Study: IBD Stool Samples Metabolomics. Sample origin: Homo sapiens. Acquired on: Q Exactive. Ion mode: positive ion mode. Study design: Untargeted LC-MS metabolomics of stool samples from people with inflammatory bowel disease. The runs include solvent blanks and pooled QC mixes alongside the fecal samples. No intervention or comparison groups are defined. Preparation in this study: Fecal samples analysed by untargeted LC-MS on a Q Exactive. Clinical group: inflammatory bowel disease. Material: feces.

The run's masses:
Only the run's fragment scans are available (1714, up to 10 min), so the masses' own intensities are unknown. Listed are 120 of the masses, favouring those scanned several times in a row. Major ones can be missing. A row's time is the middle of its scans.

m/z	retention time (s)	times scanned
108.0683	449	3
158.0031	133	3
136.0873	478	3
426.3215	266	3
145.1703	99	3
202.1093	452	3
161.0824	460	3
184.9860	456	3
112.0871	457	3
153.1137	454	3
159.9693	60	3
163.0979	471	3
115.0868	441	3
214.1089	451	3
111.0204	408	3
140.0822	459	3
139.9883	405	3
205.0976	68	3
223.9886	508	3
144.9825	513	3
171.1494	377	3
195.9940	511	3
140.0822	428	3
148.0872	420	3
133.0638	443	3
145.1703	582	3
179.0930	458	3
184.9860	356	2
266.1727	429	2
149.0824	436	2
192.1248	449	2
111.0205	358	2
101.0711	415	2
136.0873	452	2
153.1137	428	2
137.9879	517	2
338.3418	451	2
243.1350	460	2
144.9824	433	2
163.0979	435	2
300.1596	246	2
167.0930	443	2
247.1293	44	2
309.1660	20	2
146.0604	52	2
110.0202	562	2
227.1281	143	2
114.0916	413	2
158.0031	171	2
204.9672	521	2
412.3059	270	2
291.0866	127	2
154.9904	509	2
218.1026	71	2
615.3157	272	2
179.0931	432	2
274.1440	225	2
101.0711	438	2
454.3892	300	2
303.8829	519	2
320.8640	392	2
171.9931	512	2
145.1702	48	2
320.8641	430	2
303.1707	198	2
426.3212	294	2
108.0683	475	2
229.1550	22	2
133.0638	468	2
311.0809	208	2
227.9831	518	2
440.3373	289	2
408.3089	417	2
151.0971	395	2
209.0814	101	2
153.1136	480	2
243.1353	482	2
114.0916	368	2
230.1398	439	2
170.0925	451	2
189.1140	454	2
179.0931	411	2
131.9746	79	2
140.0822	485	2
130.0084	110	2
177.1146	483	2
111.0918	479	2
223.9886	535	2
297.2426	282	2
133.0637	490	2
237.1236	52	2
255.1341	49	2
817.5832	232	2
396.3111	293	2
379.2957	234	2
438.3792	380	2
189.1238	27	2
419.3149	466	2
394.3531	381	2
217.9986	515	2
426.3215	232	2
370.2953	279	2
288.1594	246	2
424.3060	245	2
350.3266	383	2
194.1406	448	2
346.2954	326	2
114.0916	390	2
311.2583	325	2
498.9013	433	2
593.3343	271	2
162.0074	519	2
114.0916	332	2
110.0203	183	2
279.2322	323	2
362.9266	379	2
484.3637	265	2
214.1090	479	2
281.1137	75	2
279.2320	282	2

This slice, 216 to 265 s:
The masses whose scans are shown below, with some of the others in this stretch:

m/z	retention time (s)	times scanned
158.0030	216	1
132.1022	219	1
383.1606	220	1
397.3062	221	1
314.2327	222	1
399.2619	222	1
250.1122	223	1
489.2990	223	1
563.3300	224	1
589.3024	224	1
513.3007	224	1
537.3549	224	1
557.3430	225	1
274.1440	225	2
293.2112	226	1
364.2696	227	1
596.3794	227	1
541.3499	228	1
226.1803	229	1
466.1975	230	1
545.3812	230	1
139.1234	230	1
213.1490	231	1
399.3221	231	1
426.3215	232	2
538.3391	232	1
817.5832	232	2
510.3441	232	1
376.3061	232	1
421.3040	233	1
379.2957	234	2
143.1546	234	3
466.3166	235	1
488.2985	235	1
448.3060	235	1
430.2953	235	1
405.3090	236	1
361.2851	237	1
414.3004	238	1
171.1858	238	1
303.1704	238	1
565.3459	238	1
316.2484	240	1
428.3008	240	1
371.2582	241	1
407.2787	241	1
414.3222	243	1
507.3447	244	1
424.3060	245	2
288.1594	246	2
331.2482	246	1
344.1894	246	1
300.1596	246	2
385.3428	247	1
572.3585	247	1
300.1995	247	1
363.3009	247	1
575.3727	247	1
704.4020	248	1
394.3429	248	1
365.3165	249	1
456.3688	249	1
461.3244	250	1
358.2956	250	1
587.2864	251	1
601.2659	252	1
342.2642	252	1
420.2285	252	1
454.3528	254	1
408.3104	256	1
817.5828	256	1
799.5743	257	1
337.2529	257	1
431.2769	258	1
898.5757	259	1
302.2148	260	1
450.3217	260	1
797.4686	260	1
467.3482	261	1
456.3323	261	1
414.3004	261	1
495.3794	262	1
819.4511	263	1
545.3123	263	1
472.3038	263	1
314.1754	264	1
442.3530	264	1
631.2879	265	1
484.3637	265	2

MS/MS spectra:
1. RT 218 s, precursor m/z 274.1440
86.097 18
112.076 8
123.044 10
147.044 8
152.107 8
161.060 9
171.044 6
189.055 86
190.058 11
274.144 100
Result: [M+H]+ of C16H19NO3; best candidate, uncertain: O=C(C=CC=Cc1ccc(O)c(O)c1)N1CCCCC1. Estimated probability 0.66. Likely class: Piperidines.
Assigned peaks:
86.097 C5H12N+ (loss of C11H8O3)
112.076 C6H10NO+ (loss of C10H10O2)
123.044 C7H7O2+ (loss of C9H13NO)
147.044 C9H7O2+ (loss of C7H13NO)
152.107 C9H14NO+ (loss of C7H6O2)
161.060 C10H9O2+ (loss of C6H11NO)
171.044 C11H7O2+ (loss of C5H13NO)
189.055 C11H9O3+ (loss of C5H11N)
274.144 precursor
Candidates for C16H19NO3 [M+H]+, with the chance of each:
O=C(C=CC=Cc1ccc(O)c(O)c1)N1CCCCC1 (66%)
not listed (34%)

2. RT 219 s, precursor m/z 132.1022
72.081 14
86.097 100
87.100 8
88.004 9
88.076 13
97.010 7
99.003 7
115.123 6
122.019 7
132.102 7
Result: Tentatively Leucine, CC(C)CC(N)C(=O)O or a related isomer (C6H13NO2, [M+H]+). Estimated probability 0.67.
Assigned peaks:
72.081 C4H10N+ (loss of C2H4O2)
86.097 C5H12N+ (loss of CH2O2)
88.076 C4H10NO+ (loss of C2H4O)
132.102 precursor

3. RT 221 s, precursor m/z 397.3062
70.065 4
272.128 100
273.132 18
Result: Best ion formula, uncertain: C22H41N2O4+. A better scan would help confirm this. Some main peaks are unassigned, so the spectrum may be mixed.

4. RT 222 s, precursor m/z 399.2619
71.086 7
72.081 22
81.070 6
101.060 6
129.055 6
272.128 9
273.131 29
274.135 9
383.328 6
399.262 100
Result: C22H36N2NaO3+; most likely C22H36N2O3 as [M+Na]+. No structure assigned. Another ion of the same compound would help confirm this. Estimated probability 0.84.
Assigned peaks:
71.086 C5H11+
72.081 C4H10N+
81.070 C6H9+
101.060 C5H9O2+
129.055 C6H9O3+
399.262 precursor

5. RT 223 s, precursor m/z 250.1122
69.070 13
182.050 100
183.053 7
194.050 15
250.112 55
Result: [M+H]+ of C11H15N5S; best candidate, uncertain: N-(3-methylbut-2-enyl)-2-methylsulfanyl-7H-purin-6-amine, CSc1nc(NCC=C(C)C)c2[nH]cnc2n1. Estimated probability 0.62.
Assigned peaks:
69.070 C5H9+ (loss of C6H7N5S)
182.050 C6H8N5S+ (loss of C5H8)
194.050 C7H8N5S+ (loss of C4H8)
250.112 precursor
Candidates for C11H15N5S [M+H]+, with the chance of each:
N-(3-methylbut-2-enyl)-2-methylsulfanyl-7H-purin-6-amine, CSc1nc(NCC=C(C)C)c2[nH]cnc2n1 (62%)
not listed (38%)

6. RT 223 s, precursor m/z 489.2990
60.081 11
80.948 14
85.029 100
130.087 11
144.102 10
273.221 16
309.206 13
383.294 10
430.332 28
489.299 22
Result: Small ions: 144.102 C7H14NO2+, 130.087 C6H12NO2+, 85.029 C4H5O2+, 60.081 C3H10N+. No formula scored well. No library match.

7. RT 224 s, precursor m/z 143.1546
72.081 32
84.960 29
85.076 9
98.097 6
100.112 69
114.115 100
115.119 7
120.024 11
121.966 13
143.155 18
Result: C8H19N2+; most likely C8H18N2 as [M+H]+. No structure assigned. Estimated probability 0.74.
Assigned peaks:
72.081 C4H10N+ (loss of C4H9N)
85.076 C4H9N2+ (loss of C4H10)
98.097 C6H12N+ (loss of C2H7N)
100.112 C6H14N+ (loss of C2H5N)
143.155 precursor

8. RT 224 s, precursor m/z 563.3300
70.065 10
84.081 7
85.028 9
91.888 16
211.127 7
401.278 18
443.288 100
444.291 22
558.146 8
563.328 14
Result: C28H48N2NaO8+; most likely C28H48N2O8 as [M+Na]+. No structure assigned. A better scan would help confirm this. Estimated probability 0.71.
Assigned peaks:
70.065 C4H8N+
84.081 C5H10N+
85.028 C4H5O2+
401.278 C22H38N2NaO3+ (loss of C6H10O5)
443.288 C24H40N2NaO4+ (loss of C4H8O4)
563.328 precursor

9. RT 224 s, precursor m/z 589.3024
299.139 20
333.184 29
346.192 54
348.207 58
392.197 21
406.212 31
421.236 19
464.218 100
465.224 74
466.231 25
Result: C33H41N4O6+; most likely C33H40N4O6 as [M+H]+. No structure assigned. Estimated probability 0.85.
Assigned peaks:
299.139 C17H19N2O3+
333.184 C21H23N3O+•
346.192 C22H24N3O+
348.207 C22H26N3O+
392.197 C23H26N3O3+ (loss of C10H15NO3)
406.212 C24H28N3O3+ (loss of C9H13NO3)
421.236 C25H31N3O3+•
464.218 C26H30N3O5+ (loss of C7H11NO)
Candidates for C33H40N4O6 [M+H]+, with the chance of each:
CC=C1C(=CC2=NC(=Cc3[nH]c(CC4NC(=O)C(CC)=C4C)c(C)c3CCC(=O)O)C(CCC(=O)O)=C2C)NC(=O)C1C (in silico) (13%)
not listed (87%)

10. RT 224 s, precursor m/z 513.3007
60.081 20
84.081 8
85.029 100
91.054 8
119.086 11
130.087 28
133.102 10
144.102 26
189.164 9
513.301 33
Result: Small ions: 144.102 C7H14NO2+, 133.102 C10H13+, 130.087 C6H12NO2+, 119.086 C9H11+, 91.054 C7H7+, 85.029 C4H5O2+, 84.081 C5H10N+, 60.081 C3H10N+. Ranked ion formulas (unconfirmed): C26H45N2O6S+ 0.13. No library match.

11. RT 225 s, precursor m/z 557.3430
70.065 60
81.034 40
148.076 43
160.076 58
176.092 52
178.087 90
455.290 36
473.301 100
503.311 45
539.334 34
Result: C28H49N2O9+; most likely C28H48N2O9 as [M+H]+. No structure assigned. Estimated probability 0.72.
Assigned peaks:
70.065 C4H8N+
81.034 C5H5O+
148.076 C9H10NO+
160.076 C10H10NO+
176.092 C7H14NO4+
178.087 C10H12NO2+
455.290 C27H39N2O4+
473.301 C27H41N2O5+
503.311 C28H43N2O6+ (loss of 3 H2O)
539.334 C28H47N2O8+ (loss of H2O)

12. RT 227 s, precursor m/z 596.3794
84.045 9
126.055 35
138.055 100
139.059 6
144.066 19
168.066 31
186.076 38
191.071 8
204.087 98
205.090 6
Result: Tentatively CC(=O)NC1C(OC2CC3C4CCC(C(C)CCC(=O)O)C4(C)CCC3C3(C)CCC(O)CC23)OC(CO)C(O)C1O or a related isomer (C32H53NO9, [M+H]+). Estimated probability 0.52. Likely class: Steroids and steroid derivatives.
Assigned peaks:
84.045 C4H6NO+
126.055 C6H8NO2+
138.055 C7H8NO2+
144.066 C6H10NO3+
168.066 C8H10NO3+
186.076 C8H12NO4+
191.071 C11H11O3+
204.087 C8H14NO5+
Candidates for C32H53NO9 [M+H]+, with the chance of each:
CC(=O)NC1C(OC2CC3C4CCC(C(C)CCC(=O)O)C4(C)CCC3C3(C)CCC(O)CC23)OC(CO)C(O)C1O (11%)
CC(=O)NC1C(OC2CCC3(C)C(C2)CC(O)C2C3CCC3(C)C(C(C)CCC(=O)O)CCC23)OC(CO)C(O)C1O (8%)
CC(=O)NC1C(OC2CC3CC(O)CCC3(C)C3CCC4(C)C(C(C)CCC(=O)O)CCC4C23)OC(CO)C(O)C1O (5%)
CC(=O)NC1C(OC2CCC3(C)C(CCC4C3CC(O)C3(C)C(C(C)CCC(=O)O)CCC43)C2)OC(CO)C(O)C1O (5%)
CC(=O)NC1C(OC2CCC3(C)C(C2)C(O)CC2C4CCC(C(C)CCC(=O)O)C4(C)CCC23)OC(CO)C(O)C1O (4%)
not listed (67%)

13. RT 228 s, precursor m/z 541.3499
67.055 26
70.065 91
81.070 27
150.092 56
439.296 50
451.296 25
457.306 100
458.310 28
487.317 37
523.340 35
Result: Appears at about the same time as scan 8, and the two masses fit one molecule, C28H48N2O8, as [M+Na]+ there and [M+H]+ here. So this ion is probably C28H49N2O8+.
Assigned peaks:
67.055 C5H7+
70.065 C4H8N+
81.070 C6H9+
150.092 C9H12NO+
439.296 C27H39N2O3+
451.296 C28H39N2O3+
457.306 C27H41N2O4+
487.317 C28H43N2O5+ (loss of 3 H2O)
523.340 C28H47N2O7+ (loss of H2O)

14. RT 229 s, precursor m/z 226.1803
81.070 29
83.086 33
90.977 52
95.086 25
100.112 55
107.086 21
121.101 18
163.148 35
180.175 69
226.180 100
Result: Best ion formula, uncertain: C13H24NO2+. Estimated probability 0.88.
Assigned peaks:
81.070 C6H9+ (loss of C7H15NO2)
83.086 C6H11+ (loss of C7H13NO2)
95.086 C7H11+ (loss of C6H13NO2)
100.112 C6H14N+ (loss of C7H10O2)
107.086 C8H11+ (loss of C5H13NO2)
121.101 C9H13+ (loss of C4H11NO2)
163.148 C12H19+ (loss of CH5NO2)
180.175 C12H22N+ (loss of CH2O2)
226.180 precursor

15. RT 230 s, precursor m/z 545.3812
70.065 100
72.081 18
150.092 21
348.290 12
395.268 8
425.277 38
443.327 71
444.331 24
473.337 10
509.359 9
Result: C28H53N2O8+; most likely C28H52N2O8 as [M+H]+. No structure assigned. Estimated probability 0.81.
Assigned peaks:
70.065 C4H8N+
72.081 C4H10N+
150.092 C9H12NO+
348.290 C22H38NO2+ (loss of C6H15NO6)
425.277 C23H39NO6+•
443.327 C27H43N2O3+
473.337 C28H45N2O4+
509.359 C28H49N2O6+ (loss of 2 H2O)

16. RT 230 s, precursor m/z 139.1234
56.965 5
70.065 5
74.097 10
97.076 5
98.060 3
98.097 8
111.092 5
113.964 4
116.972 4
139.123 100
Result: Best ion formula, uncertain: C8H15N2+. This spectrum alone may not be enough to confirm it. Estimated probability 0.70.
Assigned peaks:
70.065 C4H8N+ (loss of C4H7N)
74.097 C4H12N+ (loss of C4H3N)
97.076 C5H9N2+ (loss of C3H6)
98.097 C6H12N+ (loss of C2H3N)
111.092 C6H11N2+ (loss of C2H4)
139.123 precursor

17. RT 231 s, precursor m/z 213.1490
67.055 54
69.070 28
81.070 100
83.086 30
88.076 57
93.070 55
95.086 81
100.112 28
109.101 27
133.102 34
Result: C12H21O3+; most likely C12H20O3 as [M+H]+. No structure assigned. Estimated probability 0.79.
Assigned peaks:
67.055 C5H7+ (loss of C7H14O3)
69.070 C5H9+ (loss of C7H12O3)
81.070 C6H9+ (loss of C6H12O3)
83.086 C6H11+ (loss of C6H10O3)
93.070 C7H9+ (loss of C5H12O3)
95.086 C7H11+ (loss of C5H10O3)
109.101 C8H13+ (loss of C4H8O3)
133.102 C10H13+

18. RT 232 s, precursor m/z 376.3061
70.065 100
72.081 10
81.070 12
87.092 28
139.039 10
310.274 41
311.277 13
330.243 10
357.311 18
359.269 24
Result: Best ion formula, uncertain: C20H42NO5+. Estimated probability 0.78.
Assigned peaks:
81.070 C6H9+
139.039 C7H7O3+
310.274 C19H36NO2+

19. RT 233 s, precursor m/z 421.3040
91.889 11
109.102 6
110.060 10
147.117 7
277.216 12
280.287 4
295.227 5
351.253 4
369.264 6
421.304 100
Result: C22H42N2NaO4+; most likely C22H42N2O4 as [M+Na]+. No structure assigned. Another ion of the same compound would help confirm this. Estimated probability 0.86.
Assigned peaks:
109.102 C8H13+
110.060 C6H8NO+
147.117 C11H15+
277.216 C18H29O2+
295.227 C18H31O3+ (loss of C4H11N2NaO)
351.253 C21H35O4+
421.304 precursor

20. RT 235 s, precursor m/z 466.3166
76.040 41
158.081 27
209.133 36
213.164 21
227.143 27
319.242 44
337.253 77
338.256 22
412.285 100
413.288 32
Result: C26H43NO6, seen as [M+H]+. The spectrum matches glycocholic acid, C(=O)(O)CN=C(O)CCC(C)C1CCC2C3C(O)CC4CC(O)CCC4(C)C3CC(O)C12C (MSI level 2).
Assigned peaks:
76.040 C2H6NO2+
158.081 C7H12NO3+
209.133 C16H17+
213.164 C16H21+
227.143 C16H19O+
319.242 C24H31+
337.253 C24H33O+
412.285 C26H38NO3+ (loss of 3 H2O)

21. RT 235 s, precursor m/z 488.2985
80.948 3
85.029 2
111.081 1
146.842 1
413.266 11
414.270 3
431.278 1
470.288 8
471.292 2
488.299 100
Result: Appears at about the same time as scan 20, and the two masses fit one molecule, C26H43NO6, as [M+H]+ there and [M+Na]+ here. The ion is then C26H43NNaO6+.
Assigned peaks:
85.029 C4H5O2+
111.081 C7H11O+
413.266 C24H38NaO4+ (loss of C2H5NO2)
431.278 C24H40NaO5+ (loss of C2H3NO)
470.288 C26H41NNaO5+ (loss of H2O)
488.299 precursor

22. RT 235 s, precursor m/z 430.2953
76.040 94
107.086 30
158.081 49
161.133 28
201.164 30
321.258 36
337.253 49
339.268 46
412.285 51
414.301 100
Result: Elutes with scan 20, and together they fit one molecule, C26H43NO6, as [M+H]+ there and [M+H-2H2O]+ here. The ion is then C26H40NO4+.
Assigned peaks:
76.040 C2H6NO2+
107.086 C8H11+
158.081 C7H12NO3+
161.133 C12H17+
201.164 C15H21+
321.258 C24H33+ (loss of C2H7NO4)
337.253 C24H33O+ (loss of C2H7NO3)
339.268 C24H35O+ (loss of C2H5NO3)
412.285 C26H38NO3+ (loss of H2O)

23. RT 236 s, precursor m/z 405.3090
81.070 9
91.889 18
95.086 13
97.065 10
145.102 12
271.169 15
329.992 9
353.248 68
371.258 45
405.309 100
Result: Ion formula C22H42N2NaO3+; adduct and structure open. Another ion of the same compound would help confirm this.

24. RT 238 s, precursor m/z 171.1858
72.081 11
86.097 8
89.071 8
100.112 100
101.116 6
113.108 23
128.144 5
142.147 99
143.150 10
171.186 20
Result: C10H23N2+; most likely C10H22N2 as [M+H]+. No structure assigned. Estimated probability 0.89.
Assigned peaks:
72.081 C4H10N+ (loss of C6H13N)
86.097 C5H12N+ (loss of C5H11N)
100.112 C6H14N+ (loss of C4H9N)
113.108 C6H13N2+ (loss of C4H10)
128.144 C8H18N+ (loss of C2H5N)
171.186 precursor
Candidates for C10H22N2 [M+H]+, with the chance of each:
N,N,N',N'-tetraethylethene-1,2-diamine, CCN(C=CN(CC)CC)CC (17%)
not listed (83%)

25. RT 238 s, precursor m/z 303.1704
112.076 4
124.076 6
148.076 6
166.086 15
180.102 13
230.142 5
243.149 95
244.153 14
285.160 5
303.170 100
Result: Tentatively CCC1=C(C)C(=O)NC1=Cc1[nH]c(C)c(CCC(=O)O)c1C or a related isomer (C17H22N2O3, [M+H]+). Estimated probability 0.51. Likely class: Tetrapyrroles and derivatives.
Assigned peaks:
112.076 C6H10NO+ (loss of C11H13NO2)
124.076 C7H10NO+ (loss of C10H13NO2)
148.076 C9H10NO+ (loss of C8H13NO2)
166.086 C9H12NO2+ (loss of C8H11NO)
180.102 C10H14NO2+ (loss of C7H9NO)
243.149 C15H19N2O+ (loss of C2H4O2)
285.160 C17H21N2O2+ (loss of H2O)
303.170 precursor
Candidates for C17H22N2O3 [M+H]+, with the chance of each:
CCC1=C(C)C(=O)NC1=Cc1[nH]c(C)c(CCC(=O)O)c1C (29%)
CCC1=C(CC)C(=Cc2[nH]cc(CCC(=O)O)c2C)NC1=O (5%)
CCC1=C(C)C(=O)NC1=Cc1cc(C)c(CCCC(=O)O)[nH]1 (4%)
not listed (62%)

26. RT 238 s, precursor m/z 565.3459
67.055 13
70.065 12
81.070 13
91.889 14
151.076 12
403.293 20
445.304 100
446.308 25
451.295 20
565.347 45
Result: Losses from the precursor: C6H10O5 to 403.293. Small ions: 151.076 C9H11O2+, 81.070 C6H9+, 70.065 C4H8N+, 67.055 C5H7+. No formula scored well. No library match.

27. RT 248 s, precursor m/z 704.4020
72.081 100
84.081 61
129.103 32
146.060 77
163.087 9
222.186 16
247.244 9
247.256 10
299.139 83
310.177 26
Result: Best ion formula, uncertain: C39H54N5O7+. Estimated probability 0.69.
Assigned peaks:
72.081 C4H10N+
84.081 C5H10N+
129.103 C6H13N2O+
146.060 C9H8NO+
163.087 C9H11N2O+
222.186 C14H24NO+
299.139 C17H19N2O3+
310.177 C15H24N3O4+

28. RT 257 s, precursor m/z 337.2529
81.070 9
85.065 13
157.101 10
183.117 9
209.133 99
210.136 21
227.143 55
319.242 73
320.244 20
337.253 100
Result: Best ion formula, uncertain: C24H33O+. Estimated probability 0.84.
Assigned peaks:
81.070 C6H9+
85.065 C5H9O+
157.101 C12H13+ (loss of C12H20O)
183.117 C14H15+ (loss of C10H18O)
209.133 C16H17+ (loss of C8H16O)
227.143 C16H19O+ (loss of C8H14)
319.242 C24H31+ (loss of H2O)
337.253 precursor

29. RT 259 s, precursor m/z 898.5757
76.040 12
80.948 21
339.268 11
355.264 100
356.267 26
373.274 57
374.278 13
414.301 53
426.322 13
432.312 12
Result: Small ions: 76.040 C2H6NO2+. No formula scored well. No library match.

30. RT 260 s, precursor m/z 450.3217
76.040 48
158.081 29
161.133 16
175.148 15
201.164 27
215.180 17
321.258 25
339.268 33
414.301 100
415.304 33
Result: Glycoursodeoxycholic acid, C26H43NO5, [M+H]+, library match (level 2). SMILES CC(CCC(=O)NCC(=O)O)C1CCC2C3C(O)CC4CC(O)CCC4(C)C3CCC12C Regioisomers cannot be ruled out by MS2. (Lipids and lipid-like molecules > Steroids and steroid derivatives).
Assigned peaks:
76.040 C2H6NO2+
158.081 C7H12NO3+
161.133 C12H17+
175.148 C13H19+
201.164 C15H21+
215.180 C16H23+
321.258 C24H33+
339.268 C24H35O+
414.301 C26H40NO3+ (loss of 2 H2O)

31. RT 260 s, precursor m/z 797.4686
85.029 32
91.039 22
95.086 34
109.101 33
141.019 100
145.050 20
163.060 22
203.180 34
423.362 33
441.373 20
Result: Tentatively Soyasaponin III, CC1(C)CC(O)C2(C)CCC3(C)C(=CCC4C5(C)CCC(OC6OC(C(=O)O)C(O)C(O)C6OC6OC(CO)C(O)C(O)C6O)C(C)(CO)C5CCC43C)C2C1 or a related isomer (C42H68O14, [M+H]+). Estimated probability 0.52.
Assigned peaks:
85.029 C4H5O2+
91.039 C3H7O3+
95.086 C7H11+
109.101 C8H13+
141.019 C6H5O4+
145.050 C6H9O4+
163.060 C6H11O5+
203.180 C15H23+
423.362 C30H47O+
441.373 C30H49O2+
Candidates for C42H68O14 [M+H]+, with the chance of each:
Soyasaponin III, CC1(C)CC(O)C2(C)CCC3(C)C(=CCC4C5(C)CCC(OC6OC(C(=O)O)C(O)C(O)C6OC6OC(CO)C(O)C(O)C6O)C(C)(CO)C5CCC43C)C2C1 (29%)
not listed (71%)

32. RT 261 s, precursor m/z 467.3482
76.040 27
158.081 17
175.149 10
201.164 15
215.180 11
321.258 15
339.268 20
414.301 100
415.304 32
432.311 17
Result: Elutes with scan 30, and the two masses fit one molecule, C26H43NO5, as [M+H]+ there and [M+NH4]+ here. Likely Glycoursodeoxycholic acid, CC(CCC(=O)NCC(=O)O)C1CCC2C3C(O)CC4CC(O)CCC4(C)C3CCC12C or a close isomer (C26H43NO5, [M+NH4]+). Estimated probability 0.84. Likely class: Steroids and steroid derivatives.
Assigned peaks:
76.040 C2H6NO2+
158.081 C7H12NO3+
175.149 C13H19+
201.164 C15H21+
215.180 C16H23+
321.258 C24H33+
339.268 C24H35O+
414.301 C26H40NO3+ (loss of 2 H2O + NH3)
432.311 C26H42NO4+ (loss of H2O + NH3)

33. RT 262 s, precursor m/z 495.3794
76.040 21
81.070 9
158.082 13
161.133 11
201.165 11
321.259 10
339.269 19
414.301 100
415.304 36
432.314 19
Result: Small ions: 161.133 C12H17+, 158.082 C7H12NO3+, 81.070 C6H9+, 76.040 C2H6NO2+. No formula scored well. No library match.

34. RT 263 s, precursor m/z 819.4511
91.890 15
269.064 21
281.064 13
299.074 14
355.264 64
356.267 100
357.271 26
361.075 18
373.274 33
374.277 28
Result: Appears at about the same time as scan 31, and together they fit one molecule, C42H68O14, as [M+H]+ there and [M+Na]+ here. That would make the ion C42H68NaO14+.
Assigned peaks:
269.064 C10H14NaO7+
281.064 C11H14NaO7+
299.074 C11H16NaO8+
355.264 C24H35O2+
361.075 C12H18NaO11+
373.274 C24H37O3+
Candidates for C42H68O14 [M+Na]+, with the chance of each:
Soyasaponin III, CC1(C)CC(O)C2(C)CCC3(C)C(=CCC4C5(C)CCC(OC6OC(C(=O)O)C(O)C(O)C6OC6OC(CO)C(O)C(O)C6O)C(C)(CO)C5CCC43C)C2C1 (23%)
not listed (77%)

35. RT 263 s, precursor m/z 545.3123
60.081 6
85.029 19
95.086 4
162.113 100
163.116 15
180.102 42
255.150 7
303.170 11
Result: Best ion formula, uncertain: C32H41N4O4+. A better scan would help confirm this. Estimated probability 0.70.
Assigned peaks:
60.081 C3H10N+
85.029 C4H5O2+
95.086 C7H11+
162.113 C7H16NO3+
180.102 C10H14NO2+
255.150 C16H19N2O+
303.170 C17H23N2O3+

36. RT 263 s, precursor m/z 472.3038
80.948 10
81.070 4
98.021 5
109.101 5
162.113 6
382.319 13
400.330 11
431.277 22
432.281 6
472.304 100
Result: Comes out with scan 30, and the two masses fit one molecule, C26H43NO5, as [M+H]+ there and [M+Na]+ here. That would make the ion C26H43NNaO5+.
Assigned peaks:
81.070 C6H9+
98.021 C2H5NNaO2+
109.101 C8H13+
162.113 C7H16NO3+
431.277 C24H40NaO5+ (loss of C2H3N)
472.304 precursor
Candidates for C26H43NO5 [M+Na]+, with the chance of each:
glycodeoxycholic acid, CC(CCC(=O)NCC(=O)O)C1CCC2C3CCC4CC(O)CCC4(C)C3CC(O)C12C (11%)
CC(CCC(=O)O)C1CCC2C3C(O)CC4CC(OC(=O)CN)CCC4(C)C3CCC12C (8%)
Glycohyodeoxycholic acid, CC(CCC(=O)NCC(=O)O)C1CCC2C3CC(O)C4CC(O)CCC4(C)C3CCC12C (6%)
not listed (75%)

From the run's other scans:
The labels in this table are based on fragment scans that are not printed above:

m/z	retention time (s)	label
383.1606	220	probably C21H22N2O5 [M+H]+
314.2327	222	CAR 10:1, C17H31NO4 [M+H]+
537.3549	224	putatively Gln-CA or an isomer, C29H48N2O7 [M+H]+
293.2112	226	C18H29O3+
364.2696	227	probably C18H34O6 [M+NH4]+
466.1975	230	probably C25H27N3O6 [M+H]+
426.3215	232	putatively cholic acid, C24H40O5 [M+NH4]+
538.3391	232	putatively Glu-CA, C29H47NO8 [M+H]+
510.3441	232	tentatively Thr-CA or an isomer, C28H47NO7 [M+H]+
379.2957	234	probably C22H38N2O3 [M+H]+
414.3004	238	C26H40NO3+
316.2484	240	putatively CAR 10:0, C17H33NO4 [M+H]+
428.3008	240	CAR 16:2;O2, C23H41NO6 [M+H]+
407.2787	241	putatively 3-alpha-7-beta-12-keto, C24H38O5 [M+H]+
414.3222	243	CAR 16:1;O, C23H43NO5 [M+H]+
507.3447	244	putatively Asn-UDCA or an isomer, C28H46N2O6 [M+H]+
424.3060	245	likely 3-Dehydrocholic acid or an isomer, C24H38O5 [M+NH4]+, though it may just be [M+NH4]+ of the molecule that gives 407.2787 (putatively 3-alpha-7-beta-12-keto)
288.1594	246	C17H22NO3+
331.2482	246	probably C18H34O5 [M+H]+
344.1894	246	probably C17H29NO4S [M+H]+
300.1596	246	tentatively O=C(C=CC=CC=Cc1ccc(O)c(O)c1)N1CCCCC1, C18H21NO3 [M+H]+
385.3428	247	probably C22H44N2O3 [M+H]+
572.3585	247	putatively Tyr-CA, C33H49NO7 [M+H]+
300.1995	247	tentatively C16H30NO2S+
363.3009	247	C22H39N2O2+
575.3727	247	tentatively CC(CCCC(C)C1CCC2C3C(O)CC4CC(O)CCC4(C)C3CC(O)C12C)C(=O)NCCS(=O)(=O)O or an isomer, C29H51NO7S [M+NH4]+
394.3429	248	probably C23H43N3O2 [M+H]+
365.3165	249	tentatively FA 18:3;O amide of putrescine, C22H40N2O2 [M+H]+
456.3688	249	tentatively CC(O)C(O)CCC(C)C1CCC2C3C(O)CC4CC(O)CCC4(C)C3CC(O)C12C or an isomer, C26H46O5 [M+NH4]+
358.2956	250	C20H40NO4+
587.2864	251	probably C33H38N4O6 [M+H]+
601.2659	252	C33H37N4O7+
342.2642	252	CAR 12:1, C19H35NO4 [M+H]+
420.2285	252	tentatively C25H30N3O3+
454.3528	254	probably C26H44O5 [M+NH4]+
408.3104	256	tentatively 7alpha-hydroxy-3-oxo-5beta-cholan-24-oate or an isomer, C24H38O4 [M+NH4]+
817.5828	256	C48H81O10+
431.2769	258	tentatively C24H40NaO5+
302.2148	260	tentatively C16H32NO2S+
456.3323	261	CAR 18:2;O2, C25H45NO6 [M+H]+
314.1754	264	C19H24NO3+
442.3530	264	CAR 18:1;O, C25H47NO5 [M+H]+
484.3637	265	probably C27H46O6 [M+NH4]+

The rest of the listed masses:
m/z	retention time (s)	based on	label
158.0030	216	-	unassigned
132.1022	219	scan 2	tentatively Leucine or an isomer, C6H13NO2 [M+H]+
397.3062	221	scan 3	tentatively C22H41N2O4+ (the spectrum may be mixed)
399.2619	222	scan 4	probably C22H36N2O3 [M+Na]+
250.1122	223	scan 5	tentatively N-(3-methylbut-2-enyl)-2-methylsulfanyl-7H-purin-6-amine, C11H15N5S [M+H]+
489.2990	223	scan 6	unassigned
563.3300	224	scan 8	probably C28H48N2O8 [M+Na]+
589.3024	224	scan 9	probably C33H40N4O6 [M+H]+
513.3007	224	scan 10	unassigned
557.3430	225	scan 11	probably C28H48N2O9 [M+H]+
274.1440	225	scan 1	tentatively O=C(C=CC=Cc1ccc(O)c(O)c1)N1CCCCC1, C16H19NO3 [M+H]+
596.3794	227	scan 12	tentatively CC(=O)NC1C(OC2CC3C4CCC(C(C)CCC(=O)O)C4(C)CCC3C3(C)CCC(O)CC23)OC(CO)C(O)C1O or an isomer, C32H53NO9 [M+H]+
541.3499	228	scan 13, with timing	probably [M+H]+ of the molecule that gives 563.3300 (C28H48N2O8)
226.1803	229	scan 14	tentatively C13H24NO2+
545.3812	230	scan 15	probably C28H52N2O8 [M+H]+
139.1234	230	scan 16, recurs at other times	tentatively C8H15N2+ (perhaps background, or a peak's tail)
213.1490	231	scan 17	probably C12H20O3 [M+H]+
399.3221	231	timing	probably [M+H]+ of the molecule that gives 421.3040 (C22H42N2O4)
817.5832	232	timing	probably [2M+H]+ of the molecule that gives 426.3215 (putatively cholic acid)
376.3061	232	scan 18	tentatively C20H42NO5+
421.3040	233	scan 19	probably C22H42N2O4 [M+Na]+
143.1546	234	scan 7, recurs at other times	probably C8H18N2 [M+H]+ (perhaps background, or a peak's tail)
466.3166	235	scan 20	putatively glycocholic acid, C26H43NO6 [M+H]+
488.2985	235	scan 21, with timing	probably [M+Na]+ of the molecule that gives 466.3166 (putatively glycocholic acid)
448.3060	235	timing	probably [M+H-H2O]+ of the molecule that gives 466.3166 (putatively glycocholic acid)
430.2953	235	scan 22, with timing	probably [M+H-2H2O]+ of the molecule that gives 466.3166 (putatively glycocholic acid)
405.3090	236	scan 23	probably C22H42N2NaO3+
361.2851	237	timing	probably [M+H-H2O]+ of the molecule that gives 379.2957 (C22H38N2O3)
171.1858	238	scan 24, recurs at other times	probably C10H22N2 [M+H]+ (perhaps background, or a peak's tail)
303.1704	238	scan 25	tentatively CCC1=C(C)C(=O)NC1=Cc1[nH]c(C)c(CCC(=O)O)c1C or an isomer, C17H22N2O3 [M+H]+
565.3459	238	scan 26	unassigned
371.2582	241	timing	probably [M+H-2H2O]+ of the molecule that gives 407.2787 (putatively 3-alpha-7-beta-12-keto)
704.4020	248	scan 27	tentatively C39H54N5O7+
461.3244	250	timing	probably [M+Na]+ of the molecule that gives 456.3688 (C26H46O5)
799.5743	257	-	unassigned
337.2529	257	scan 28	tentatively C24H33O+
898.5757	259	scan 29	unassigned
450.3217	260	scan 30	putatively Glycoursodeoxycholic acid, C26H43NO5 [M+H]+
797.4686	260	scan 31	tentatively Soyasaponin III or an isomer, C42H68O14 [M+H]+
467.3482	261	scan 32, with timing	probably [M+NH4]+ of the molecule that gives 450.3217 (putatively Glycoursodeoxycholic acid)
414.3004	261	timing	probably [M+H-2H2O]+ of the molecule that gives 450.3217 (putatively Glycoursodeoxycholic acid)
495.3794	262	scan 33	unassigned
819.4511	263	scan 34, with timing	probably [M+Na]+ of the molecule that gives 797.4686 (tentatively Soyasaponin III or an isomer)
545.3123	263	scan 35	tentatively C32H41N4O4+
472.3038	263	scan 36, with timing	probably [M+Na]+ of the molecule that gives 450.3217 (putatively Glycoursodeoxycholic acid)
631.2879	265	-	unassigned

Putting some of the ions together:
- At 224 s, 2 masses probably come from one molecule, C28H48N2O8: 563.3300 [M+Na]+ and 541.3499 [M+H]+.
- At 232 s, 2 masses probably come from one molecule, putatively cholic acid (C24H40O5): 426.3215 [M+NH4]+ and 817.5832 [2M+H]+.
- At 233 s, 2 masses probably come from one molecule, C22H42N2O4: 421.3040 [M+Na]+ and 399.3221 [M+H]+.
- At 234 s, 2 masses probably come from one molecule, C22H38N2O3: 379.2957 [M+H]+ and 361.2851 [M+H-H2O]+.
- At 235 s, 4 masses probably come from one molecule, putatively glycocholic acid (C26H43NO6): 466.3166 [M+H]+, 488.2985 [M+Na]+, 448.3060 [M+H-H2O]+ and 430.2953 [M+H-2H2O]+.
- At 241 s, 2 masses probably come from one molecule, putatively 3-alpha-7-beta-12-keto (C24H38O5): 407.2787 [M+H]+ and 371.2582 [M+H-2H2O]+.
- At 249 s, 2 masses probably come from one molecule, tentatively CC(O)C(O)CCC(C)C1CCC2C3C(O)CC4CC(O)CCC4(C)C3CC(O)C12C or an isomer (C26H46O5): 456.3688 [M+NH4]+ and 461.3244 [M+Na]+.
- At 260 s, 4 masses probably come from one molecule, putatively Glycoursodeoxycholic acid (C26H43NO5): 450.3217 [M+H]+, 472.3038 [M+Na]+, 467.3482 [M+NH4]+ and 414.3004 [M+H-2H2O]+.
- At 260 s, 2 masses probably come from one molecule, tentatively Soyasaponin III or an isomer (C42H68O14): 797.4686 [M+H]+ and 819.4511 [M+Na]+.